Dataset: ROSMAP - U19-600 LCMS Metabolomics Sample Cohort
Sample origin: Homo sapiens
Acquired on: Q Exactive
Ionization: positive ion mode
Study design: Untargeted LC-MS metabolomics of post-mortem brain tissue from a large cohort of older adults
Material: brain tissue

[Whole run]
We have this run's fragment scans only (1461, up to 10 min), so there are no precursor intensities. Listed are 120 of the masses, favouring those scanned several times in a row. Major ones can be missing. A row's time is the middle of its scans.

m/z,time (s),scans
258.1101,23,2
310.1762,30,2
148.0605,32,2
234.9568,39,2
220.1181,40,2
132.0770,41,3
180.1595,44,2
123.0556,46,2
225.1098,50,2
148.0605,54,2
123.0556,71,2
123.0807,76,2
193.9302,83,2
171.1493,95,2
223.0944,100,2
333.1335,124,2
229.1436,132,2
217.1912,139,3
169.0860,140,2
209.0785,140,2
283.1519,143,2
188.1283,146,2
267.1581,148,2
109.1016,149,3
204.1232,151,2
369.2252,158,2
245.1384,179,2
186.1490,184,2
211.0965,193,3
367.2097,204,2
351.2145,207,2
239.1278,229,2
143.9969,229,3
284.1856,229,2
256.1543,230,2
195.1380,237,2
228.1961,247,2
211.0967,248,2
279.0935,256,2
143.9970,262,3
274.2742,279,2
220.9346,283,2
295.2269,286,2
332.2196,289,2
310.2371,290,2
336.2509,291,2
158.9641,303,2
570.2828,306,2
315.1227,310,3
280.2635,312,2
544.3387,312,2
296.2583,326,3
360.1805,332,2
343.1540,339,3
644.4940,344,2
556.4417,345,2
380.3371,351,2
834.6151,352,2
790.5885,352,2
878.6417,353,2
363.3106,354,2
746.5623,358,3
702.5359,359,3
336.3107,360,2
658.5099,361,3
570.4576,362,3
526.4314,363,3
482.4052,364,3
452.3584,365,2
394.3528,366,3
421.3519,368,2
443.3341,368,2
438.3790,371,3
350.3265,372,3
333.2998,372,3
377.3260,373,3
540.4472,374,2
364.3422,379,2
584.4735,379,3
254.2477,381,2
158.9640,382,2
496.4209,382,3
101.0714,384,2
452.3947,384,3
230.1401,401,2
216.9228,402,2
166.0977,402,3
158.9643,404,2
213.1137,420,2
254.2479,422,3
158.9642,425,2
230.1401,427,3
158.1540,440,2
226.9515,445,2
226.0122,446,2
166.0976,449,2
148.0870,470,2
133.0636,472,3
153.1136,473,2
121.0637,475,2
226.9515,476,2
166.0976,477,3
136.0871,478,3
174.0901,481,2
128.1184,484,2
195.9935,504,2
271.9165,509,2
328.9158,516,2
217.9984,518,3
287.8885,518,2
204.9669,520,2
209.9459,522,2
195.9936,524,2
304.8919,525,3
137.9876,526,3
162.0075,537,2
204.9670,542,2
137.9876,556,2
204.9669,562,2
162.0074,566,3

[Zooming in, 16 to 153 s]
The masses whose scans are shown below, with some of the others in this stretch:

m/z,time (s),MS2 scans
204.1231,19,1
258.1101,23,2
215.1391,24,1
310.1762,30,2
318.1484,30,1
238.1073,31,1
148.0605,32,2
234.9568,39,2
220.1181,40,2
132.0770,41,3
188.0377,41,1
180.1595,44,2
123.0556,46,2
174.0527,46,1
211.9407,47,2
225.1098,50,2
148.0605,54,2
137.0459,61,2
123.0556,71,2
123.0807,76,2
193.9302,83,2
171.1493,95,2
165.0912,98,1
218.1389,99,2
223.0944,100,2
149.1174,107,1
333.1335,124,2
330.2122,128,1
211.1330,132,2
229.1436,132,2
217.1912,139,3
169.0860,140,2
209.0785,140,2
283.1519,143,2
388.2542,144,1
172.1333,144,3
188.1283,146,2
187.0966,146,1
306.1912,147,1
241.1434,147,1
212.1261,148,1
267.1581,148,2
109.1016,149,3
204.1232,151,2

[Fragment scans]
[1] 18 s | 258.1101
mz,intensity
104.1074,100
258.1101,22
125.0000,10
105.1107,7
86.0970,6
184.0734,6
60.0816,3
[M]+, C8H21NO6P, C[N+](C)(C)CCOP(=O)(O)OCC(O)CO, Glycero-3-phosphocholine [level 2]. Class: Glycerophospholipids.
Peak formulas, by exact mass:
258.1101 C8H21NO6P+ precursor
184.0734 C5H15NO4P+ (C3H6O2 lost)
125.0000 C2H6O4P+
104.1074 C5H14NO+
86.0970 C5H12N+
60.0816 C3H10N+

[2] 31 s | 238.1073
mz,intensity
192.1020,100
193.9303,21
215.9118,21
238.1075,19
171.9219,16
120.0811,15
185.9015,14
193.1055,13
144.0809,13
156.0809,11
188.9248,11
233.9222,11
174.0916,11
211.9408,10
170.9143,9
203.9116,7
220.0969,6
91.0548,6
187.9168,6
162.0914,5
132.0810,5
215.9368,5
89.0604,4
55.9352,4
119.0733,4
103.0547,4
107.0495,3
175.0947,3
Ion C12H16NO4+, likely [M+H]+ of C12H15NO4; structure open.
Peak formulas, by exact mass:
238.1075 C12H16NO4+ precursor
220.0969 C12H14NO3+ (H2O lost)
192.1020 C11H14NO2+ (CH2O2 lost)
174.0916 C11H12NO+ (CH2O2 + H2O lost)
162.0914 C10H12NO+ (C2H4O3 lost)
156.0809 C11H10N+
144.0809 C10H10N+ (C2H6O4 lost)
132.0810 C9H10N+
120.0811 C8H10N+
91.0548 C7H7+
89.0604 C4H9O2+

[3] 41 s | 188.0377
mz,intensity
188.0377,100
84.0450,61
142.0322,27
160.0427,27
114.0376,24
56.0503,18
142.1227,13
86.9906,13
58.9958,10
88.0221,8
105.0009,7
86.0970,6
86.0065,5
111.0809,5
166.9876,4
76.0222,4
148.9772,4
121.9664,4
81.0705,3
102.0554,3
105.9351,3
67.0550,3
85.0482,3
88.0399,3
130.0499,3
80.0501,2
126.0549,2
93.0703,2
The ion is C7H10NO3S+.
Peak formulas, by exact mass:
188.0377 C7H10NO3S+ precursor
160.0427 C6H10NO2S+ (CO lost)
142.0322 C6H8NOS+ (CH2O2 lost)
130.0499 C5H8NO3+ (C2H2S lost)
114.0376 C5H8NS+ (C2H2O3 lost)
105.0009 C3H5O2S+ (C4H5NO lost)
102.0554 C4H8NO2+ (C3H2OS lost)
88.0399 C3H6NO2+ (C4H4OS lost)
88.0221 C3H6NS+
86.9906 C3H3OS+
86.0065 C3H4NS+
84.0450 C4H6NO+
81.0705 C6H9+
80.0501 C5H6N+
76.0222 C2H6NS+
67.0550 C5H7+
58.9958 C2H3S+
56.0503 C3H6N+

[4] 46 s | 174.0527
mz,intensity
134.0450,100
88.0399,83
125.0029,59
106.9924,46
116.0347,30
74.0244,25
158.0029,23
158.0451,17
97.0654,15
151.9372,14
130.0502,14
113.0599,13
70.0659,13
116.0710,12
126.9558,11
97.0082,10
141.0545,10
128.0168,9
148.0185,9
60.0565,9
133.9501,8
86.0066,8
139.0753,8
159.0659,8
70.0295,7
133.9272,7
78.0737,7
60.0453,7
The ion is C8H9NNaO2+. Another ion of the same compound would help confirm this. Some main peaks are unassigned, so the spectrum may be mixed.

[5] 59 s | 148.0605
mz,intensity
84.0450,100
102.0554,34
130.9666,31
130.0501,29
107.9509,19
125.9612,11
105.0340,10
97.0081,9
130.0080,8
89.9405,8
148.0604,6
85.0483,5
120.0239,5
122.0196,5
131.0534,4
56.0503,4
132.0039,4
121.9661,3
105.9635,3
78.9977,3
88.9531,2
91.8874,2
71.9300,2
C5H9NO4, seen as [M+H]+; assigned to glutamic acid, NC(CCC(=O)O)C(=O)O. Likely class: Carboxylic acids and derivatives.
Peak formulas, by exact mass:
148.0604 C5H10NO4+ precursor
130.0501 C5H8NO3+ (H2O lost)
102.0554 C4H8NO2+ (CH2O2 lost)
84.0450 C4H6NO+ (CH2O2 + H2O lost)
Possible structures for C5H9NO4 [M+H]+ (probability):
glutamic acid, NC(CCC(=O)O)C(=O)O, p=0.94
something else, p=0.06

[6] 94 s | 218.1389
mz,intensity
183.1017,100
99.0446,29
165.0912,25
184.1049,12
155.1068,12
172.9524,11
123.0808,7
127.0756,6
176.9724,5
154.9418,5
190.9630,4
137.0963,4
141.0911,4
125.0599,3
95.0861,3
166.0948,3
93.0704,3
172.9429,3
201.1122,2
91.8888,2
Ion C10H20NO4+, likely [M+NH4]+ of C10H16O4; structure open.
Peak formulas, by exact mass:
183.1017 C10H15O3+ (H2O + NH3 lost)
165.0912 C10H13O2+ (2 H2O + NH3 lost)
155.1068 C9H15O2+ (CH5NO2 lost)
137.0963 C9H13O+
127.0756 C7H11O2+ (C3H9NO2 lost)
123.0808 C8H11O+
99.0446 C5H7O2+
Possible structures for C10H16O4 [M+NH4]+ (probability):
6,9-dioxo-decanoic acid, CC(=O)CCC(=O)CCCCC(=O)O, p=0.17
something else, p=0.83

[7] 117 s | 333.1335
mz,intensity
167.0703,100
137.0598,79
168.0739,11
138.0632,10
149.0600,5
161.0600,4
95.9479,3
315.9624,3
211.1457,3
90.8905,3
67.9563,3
The ion is C18H21O6+.
Peak formulas, by exact mass:
167.0703 C9H11O3+
149.0600 C9H9O2+
137.0598 C8H9O2+

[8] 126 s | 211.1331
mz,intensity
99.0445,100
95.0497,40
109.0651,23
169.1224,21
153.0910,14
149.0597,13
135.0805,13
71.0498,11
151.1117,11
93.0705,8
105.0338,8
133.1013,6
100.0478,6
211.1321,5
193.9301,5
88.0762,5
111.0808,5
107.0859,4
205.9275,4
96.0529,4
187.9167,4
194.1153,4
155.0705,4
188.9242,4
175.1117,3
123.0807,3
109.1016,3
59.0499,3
The ion is C12H19O3+.
Peak formulas, by exact mass:
211.1321 C12H19O3+ precursor
169.1224 C10H17O2+ (C2H2O lost)
153.0910 C9H13O2+ (C3H6O lost)
151.1117 C10H15O+ (C2H4O2 lost)
149.0597 C9H9O2+
135.0805 C9H11O+ (C3H8O2 lost)
133.1013 C10H13+ (C2H6O3 lost)
111.0808 C7H11O+
109.0651 C7H9O+
107.0859 C8H11+
105.0338 C7H5O+
99.0445 C5H7O2+
95.0497 C6H7O+
93.0705 C7H9+
71.0498 C4H7O+

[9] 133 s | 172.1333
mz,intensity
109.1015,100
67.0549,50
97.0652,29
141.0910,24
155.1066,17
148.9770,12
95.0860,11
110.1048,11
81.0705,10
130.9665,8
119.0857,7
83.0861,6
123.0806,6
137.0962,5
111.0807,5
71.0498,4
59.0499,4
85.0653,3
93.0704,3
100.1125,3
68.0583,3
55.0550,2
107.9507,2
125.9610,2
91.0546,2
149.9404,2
Ion C9H18NO2+, likely [M+NH4]+ of C9H14O2; structure open.
Peak formulas, by exact mass:
155.1066 C9H15O2+ (NH3 lost)
141.0910 C8H13O2+ (CH5N lost)
137.0962 C9H13O+ (H2O + NH3 lost)
123.0806 C8H11O+
119.0857 C9H11+ (2 H2O + NH3 lost)
111.0807 C7H11O+ (C2H7NO lost)
109.1015 C8H13+ (CH5NO2 lost)
97.0652 C6H9O+ (C3H9NO lost)
95.0860 C7H11+ (C2H7NO2 lost)
83.0861 C6H11+ (C3H7NO2 lost)
81.0705 C6H9+ (C3H9NO2 lost)
71.0498 C4H7O+
67.0549 C5H7+

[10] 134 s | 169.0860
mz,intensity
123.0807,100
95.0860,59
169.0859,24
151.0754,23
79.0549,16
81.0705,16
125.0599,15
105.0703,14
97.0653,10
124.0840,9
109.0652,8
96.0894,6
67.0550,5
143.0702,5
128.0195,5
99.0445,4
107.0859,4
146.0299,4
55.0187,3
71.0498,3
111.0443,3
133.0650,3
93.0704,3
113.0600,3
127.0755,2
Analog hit: Terrein | CCCC1CC(=O)C(=O)C1=O | [M+H]+ | delta +14.0157 | +CH2. (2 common, 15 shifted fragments) Likely C9H12O3, observed as [M+H]+. Likely change: one more CH2 (methylated form or homolog). The link is tentative.
Peak formulas, by exact mass:
169.0859 C9H13O3+ precursor
151.0754 C9H11O2+ (H2O lost)
133.0650 C9H9O+ (2 H2O lost)
127.0755 C7H11O2+ (C2H2O lost)
125.0599 C7H9O2+ (C2H4O lost)
123.0807 C8H11O+ (CH2O2 lost)
111.0443 C6H7O2+ (C3H6O lost)
109.0652 C7H9O+ (C2H4O2 lost)
107.0859 C8H11+ (CH2O3 lost)
105.0703 C8H9+ (CH2O2 + H2O lost)
99.0445 C5H7O2+ (C4H6O lost)
97.0653 C6H9O+ (C3H4O2 lost)
95.0860 C7H11+ (C2H2O3 lost)
93.0704 C7H9+ (C2H4O3 lost)
81.0705 C6H9+ (C3H4O3 lost)
79.0549 C6H7+ (C3H6O3 lost)
71.0498 C4H7O+ (C5H6O2 lost)
67.0550 C5H7+
55.0187 C3H3O+

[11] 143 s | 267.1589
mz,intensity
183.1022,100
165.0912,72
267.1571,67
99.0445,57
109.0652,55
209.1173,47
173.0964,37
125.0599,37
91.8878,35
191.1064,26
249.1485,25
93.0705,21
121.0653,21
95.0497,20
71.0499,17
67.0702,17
The ion is C15H23O4+.
Peak formulas, by exact mass:
267.1571 C15H23O4+ precursor
249.1485 C15H21O3+ (H2O lost)
209.1173 C12H17O3+ (C3H6O lost)
191.1064 C12H15O2+ (C3H8O2 lost)
183.1022 C10H15O3+ (C5H8O lost)
173.0964 C12H13O+
165.0912 C10H13O2+
125.0599 C7H9O2+
121.0653 C8H9O+
109.0652 C7H9O+
99.0445 C5H7O2+
95.0497 C6H7O+
93.0705 C7H9+
71.0499 C4H7O+

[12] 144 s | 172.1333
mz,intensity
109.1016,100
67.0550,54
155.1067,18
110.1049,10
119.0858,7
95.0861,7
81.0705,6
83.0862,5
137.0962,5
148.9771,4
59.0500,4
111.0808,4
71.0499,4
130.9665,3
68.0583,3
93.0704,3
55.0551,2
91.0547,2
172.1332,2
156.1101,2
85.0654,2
Ion C9H18NO2+, likely [M+NH4]+ of C9H14O2; structure open.
Peak formulas, by exact mass:
172.1332 C9H18NO2+ precursor
155.1067 C9H15O2+ (NH3 lost)
137.0962 C9H13O+ (H2O + NH3 lost)
119.0858 C9H11+ (2 H2O + NH3 lost)
111.0808 C7H11O+ (C2H7NO lost)
109.1016 C8H13+ (CH5NO2 lost)
95.0861 C7H11+ (C2H7NO2 lost)
83.0862 C6H11+ (C3H7NO2 lost)
81.0705 C6H9+ (C3H9NO2 lost)
67.0550 C5H7+
59.0500 C3H7O+

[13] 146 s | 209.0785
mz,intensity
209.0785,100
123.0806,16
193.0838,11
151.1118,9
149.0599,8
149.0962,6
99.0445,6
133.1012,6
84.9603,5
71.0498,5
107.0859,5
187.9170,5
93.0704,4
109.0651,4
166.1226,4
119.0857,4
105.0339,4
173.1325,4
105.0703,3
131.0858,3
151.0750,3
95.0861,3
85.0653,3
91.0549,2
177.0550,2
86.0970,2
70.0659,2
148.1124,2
Small ions: 123.0806 C8H11O+, 109.0651 C7H9O+, 107.0859 C8H11+, 99.0445 C5H7O2+, 95.0861 C7H11+, 93.0704 C7H9+, 85.0653 C5H9O+, 71.0498 C4H7O+.

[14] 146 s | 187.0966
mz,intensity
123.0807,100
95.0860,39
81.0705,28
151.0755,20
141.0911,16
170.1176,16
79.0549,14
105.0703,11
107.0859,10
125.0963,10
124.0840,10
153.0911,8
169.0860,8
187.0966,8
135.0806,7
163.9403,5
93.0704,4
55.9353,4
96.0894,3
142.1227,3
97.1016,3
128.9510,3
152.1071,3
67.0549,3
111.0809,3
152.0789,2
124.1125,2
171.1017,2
Ion C9H15O4+, likely [M+H]+ of C9H14O4; structure open.
Peak formulas, by exact mass:
187.0966 C9H15O4+ precursor
169.0860 C9H13O3+ (H2O lost)
151.0755 C9H11O2+ (2 H2O lost)
141.0911 C8H13O2+ (CH2O2 lost)
125.0963 C8H13O+ (CH2O3 lost)
123.0807 C8H11O+ (CH2O2 + H2O lost)
107.0859 C8H11+ (CH4O4 lost)
105.0703 C8H9+
95.0860 C7H11+ (C2H4O4 lost)
81.0705 C6H9+
79.0549 C6H7+

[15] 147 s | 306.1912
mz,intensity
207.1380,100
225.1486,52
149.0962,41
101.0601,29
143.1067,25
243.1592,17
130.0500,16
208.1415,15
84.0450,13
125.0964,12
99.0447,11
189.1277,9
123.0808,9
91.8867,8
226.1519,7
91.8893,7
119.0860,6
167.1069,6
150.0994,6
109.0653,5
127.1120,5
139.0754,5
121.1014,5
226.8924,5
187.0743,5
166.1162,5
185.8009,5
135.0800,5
Ion C14H28NO6+, likely [M+NH4]+ of C14H24O6; structure open.
Peak formulas, by exact mass:
243.1592 C13H23O4+ (CH5NO2 lost)
225.1486 C13H21O3+
207.1380 C13H19O2+
189.1277 C13H17O+
167.1069 C10H15O2+
149.0962 C10H13O+
143.1067 C8H15O2+
139.0754 C8H11O2+
135.0800 C9H11O+
127.1120 C8H15O+
125.0964 C8H13O+
123.0808 C8H11O+
121.1014 C9H13+
119.0860 C9H11+
109.0653 C7H9O+
101.0601 C5H9O2+
99.0447 C5H7O2+

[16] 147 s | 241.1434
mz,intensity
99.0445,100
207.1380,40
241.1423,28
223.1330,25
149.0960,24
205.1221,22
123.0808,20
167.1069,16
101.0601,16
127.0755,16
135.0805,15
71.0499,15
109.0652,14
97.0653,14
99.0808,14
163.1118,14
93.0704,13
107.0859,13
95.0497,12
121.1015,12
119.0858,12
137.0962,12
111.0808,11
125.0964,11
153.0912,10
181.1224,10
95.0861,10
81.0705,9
Ion C13H21O4+, likely [M+H]+ of C13H20O4; structure open.
Peak formulas, by exact mass:
241.1423 C13H21O4+ precursor
223.1330 C13H19O3+ (H2O lost)
205.1221 C13H17O2+ (2 H2O lost)
181.1224 C11H17O2+ (C2H4O2 lost)
167.1069 C10H15O2+ (C3H6O2 lost)
163.1118 C11H15O+ (C2H6O3 lost)
153.0912 C9H13O2+ (C4H8O2 lost)
149.0960 C10H13O+ (C3H8O3 lost)
137.0962 C9H13O+
135.0805 C9H11O+
127.0755 C7H11O2+
125.0964 C8H13O+
123.0808 C8H11O+
121.1015 C9H13+
119.0858 C9H11+
111.0808 C7H11O+
109.0652 C7H9O+
107.0859 C8H11+
101.0601 C5H9O2+
99.0808 C6H11O+
99.0445 C5H7O2+
97.0653 C6H9O+
95.0861 C7H11+
95.0497 C6H7O+
93.0704 C7H9+
81.0705 C6H9+
71.0499 C4H7O+

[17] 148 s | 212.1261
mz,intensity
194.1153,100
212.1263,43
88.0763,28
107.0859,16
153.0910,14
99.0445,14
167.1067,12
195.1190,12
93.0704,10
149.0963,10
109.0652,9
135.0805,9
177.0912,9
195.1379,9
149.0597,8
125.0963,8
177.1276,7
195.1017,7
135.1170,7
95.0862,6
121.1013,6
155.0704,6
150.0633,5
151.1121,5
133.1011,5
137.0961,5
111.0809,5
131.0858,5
Precursor loses H2O to 194.1153. Small ions: 88.0763 C4H10NO+. Ranked ion formulas (unconfirmed): C9H19NNaO3+, score 0.15.

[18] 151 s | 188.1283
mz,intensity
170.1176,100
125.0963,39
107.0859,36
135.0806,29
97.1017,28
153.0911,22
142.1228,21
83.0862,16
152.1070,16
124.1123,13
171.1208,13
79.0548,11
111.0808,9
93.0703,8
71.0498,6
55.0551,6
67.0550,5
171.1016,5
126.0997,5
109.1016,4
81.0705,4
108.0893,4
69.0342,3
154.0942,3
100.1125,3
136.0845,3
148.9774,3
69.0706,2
[M+H]+ of C9H17NO3; best candidate, uncertain: 9-amino-9-oxononanoic acid, NC(=O)CCCCCCCC(=O)O. Likely class: Fatty Acyls.
Peak formulas, by exact mass:
171.1016 C9H15O3+ (NH3 lost)
170.1176 C9H16NO2+ (H2O lost)
153.0911 C9H13O2+ (H2O + NH3 lost)
152.1070 C9H14NO+ (2 H2O lost)
142.1228 C8H16NO+ (CH2O2 lost)
135.0806 C9H11O+ (2 H2O + NH3 lost)
125.0963 C8H13O+ (CH5NO2 lost)
124.1123 C8H14N+ (CH2O2 + H2O lost)
111.0808 C7H11O+ (C2H7NO2 lost)
109.1016 C8H13+ (CH5NO3 lost)
107.0859 C8H11+
97.1017 C7H13+ (C2H5NO3 lost)
93.0703 C7H9+
83.0862 C6H11+
81.0705 C6H9+
79.0548 C6H7+
71.0498 C4H7O+
67.0550 C5H7+
55.0551 C4H7+
Possible structures for C9H17NO3 [M+H]+ (probability):
9-amino-9-oxononanoic acid, NC(=O)CCCCCCCC(=O)O, p=0.52
8-amino-7-oxononanoic acid, CC(N)C(=O)CCCCCC(=O)O, p=0.07
8-amino-2-methyl-8-oxooctanoic acid, CC(CCCCCC(N)=O)C(=O)O, p=0.05
something else, p=0.36

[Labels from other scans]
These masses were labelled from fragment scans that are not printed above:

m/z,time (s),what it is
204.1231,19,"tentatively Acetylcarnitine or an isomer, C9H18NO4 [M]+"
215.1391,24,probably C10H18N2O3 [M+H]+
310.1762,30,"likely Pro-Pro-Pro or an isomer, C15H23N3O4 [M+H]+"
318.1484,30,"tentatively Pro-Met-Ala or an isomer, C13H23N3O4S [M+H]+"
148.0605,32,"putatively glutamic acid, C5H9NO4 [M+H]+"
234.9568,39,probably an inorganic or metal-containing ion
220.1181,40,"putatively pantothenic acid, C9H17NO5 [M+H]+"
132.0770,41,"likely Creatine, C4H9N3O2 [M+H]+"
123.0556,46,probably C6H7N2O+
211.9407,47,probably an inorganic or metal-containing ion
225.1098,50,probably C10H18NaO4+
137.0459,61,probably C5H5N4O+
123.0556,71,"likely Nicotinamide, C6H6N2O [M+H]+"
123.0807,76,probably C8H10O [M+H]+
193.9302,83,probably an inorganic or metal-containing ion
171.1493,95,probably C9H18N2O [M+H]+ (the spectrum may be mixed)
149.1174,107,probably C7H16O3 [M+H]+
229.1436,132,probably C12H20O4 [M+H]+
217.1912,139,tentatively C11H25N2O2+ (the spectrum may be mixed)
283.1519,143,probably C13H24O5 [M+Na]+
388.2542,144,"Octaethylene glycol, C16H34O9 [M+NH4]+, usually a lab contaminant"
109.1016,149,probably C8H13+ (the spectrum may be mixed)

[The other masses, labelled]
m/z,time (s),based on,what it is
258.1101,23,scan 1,"putatively Glycero-3-phosphocholine, C8H21NO6P [M]+"
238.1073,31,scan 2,probably C12H15NO4 [M+H]+
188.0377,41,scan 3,C7H10NO3S+
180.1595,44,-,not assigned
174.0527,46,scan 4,probably C8H9NNaO2+ (the spectrum may be mixed)
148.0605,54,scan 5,"glutamic acid, C5H9NO4 [M+H]+"
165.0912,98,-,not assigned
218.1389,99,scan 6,probably C10H16O4 [M+NH4]+
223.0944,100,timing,probably [M+Na]+ of the molecule that gives 218.1389 (C10H16O4)
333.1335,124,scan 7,C18H21O6+
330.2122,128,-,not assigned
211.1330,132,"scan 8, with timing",probably [M+H-H2O]+ of the molecule that gives 229.1436 (C12H20O4)
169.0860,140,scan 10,probably C9H12O3 [M+H]+
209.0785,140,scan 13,not assigned
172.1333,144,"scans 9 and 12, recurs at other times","probably C9H14O2 [M+NH4]+ (perhaps background, or a peak's tail)"
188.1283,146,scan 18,"tentatively 9-amino-9-oxononanoic acid, C9H17NO3 [M+H]+"
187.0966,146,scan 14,probably C9H14O4 [M+H]+
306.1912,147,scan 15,probably C14H24O6 [M+NH4]+
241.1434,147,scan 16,probably C13H20O4 [M+H]+
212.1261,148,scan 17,not assigned
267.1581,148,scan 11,C15H23O4+
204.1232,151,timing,probably [M+NH4]+ of the molecule that gives 187.0966 (C9H14O4)

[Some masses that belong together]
- At 99 s, 2 masses probably come from one molecule, C10H16O4: 218.1389 [M+NH4]+ and 223.0944 [M+Na]+.
- At 132 s, 2 masses probably come from one molecule, C12H20O4: 229.1436 [M+H]+ and 211.1330 [M+H-H2O]+.
- At 146 s, 2 masses probably come from one molecule, C9H14O4: 187.0966 [M+H]+ and 204.1232 [M+NH4]+.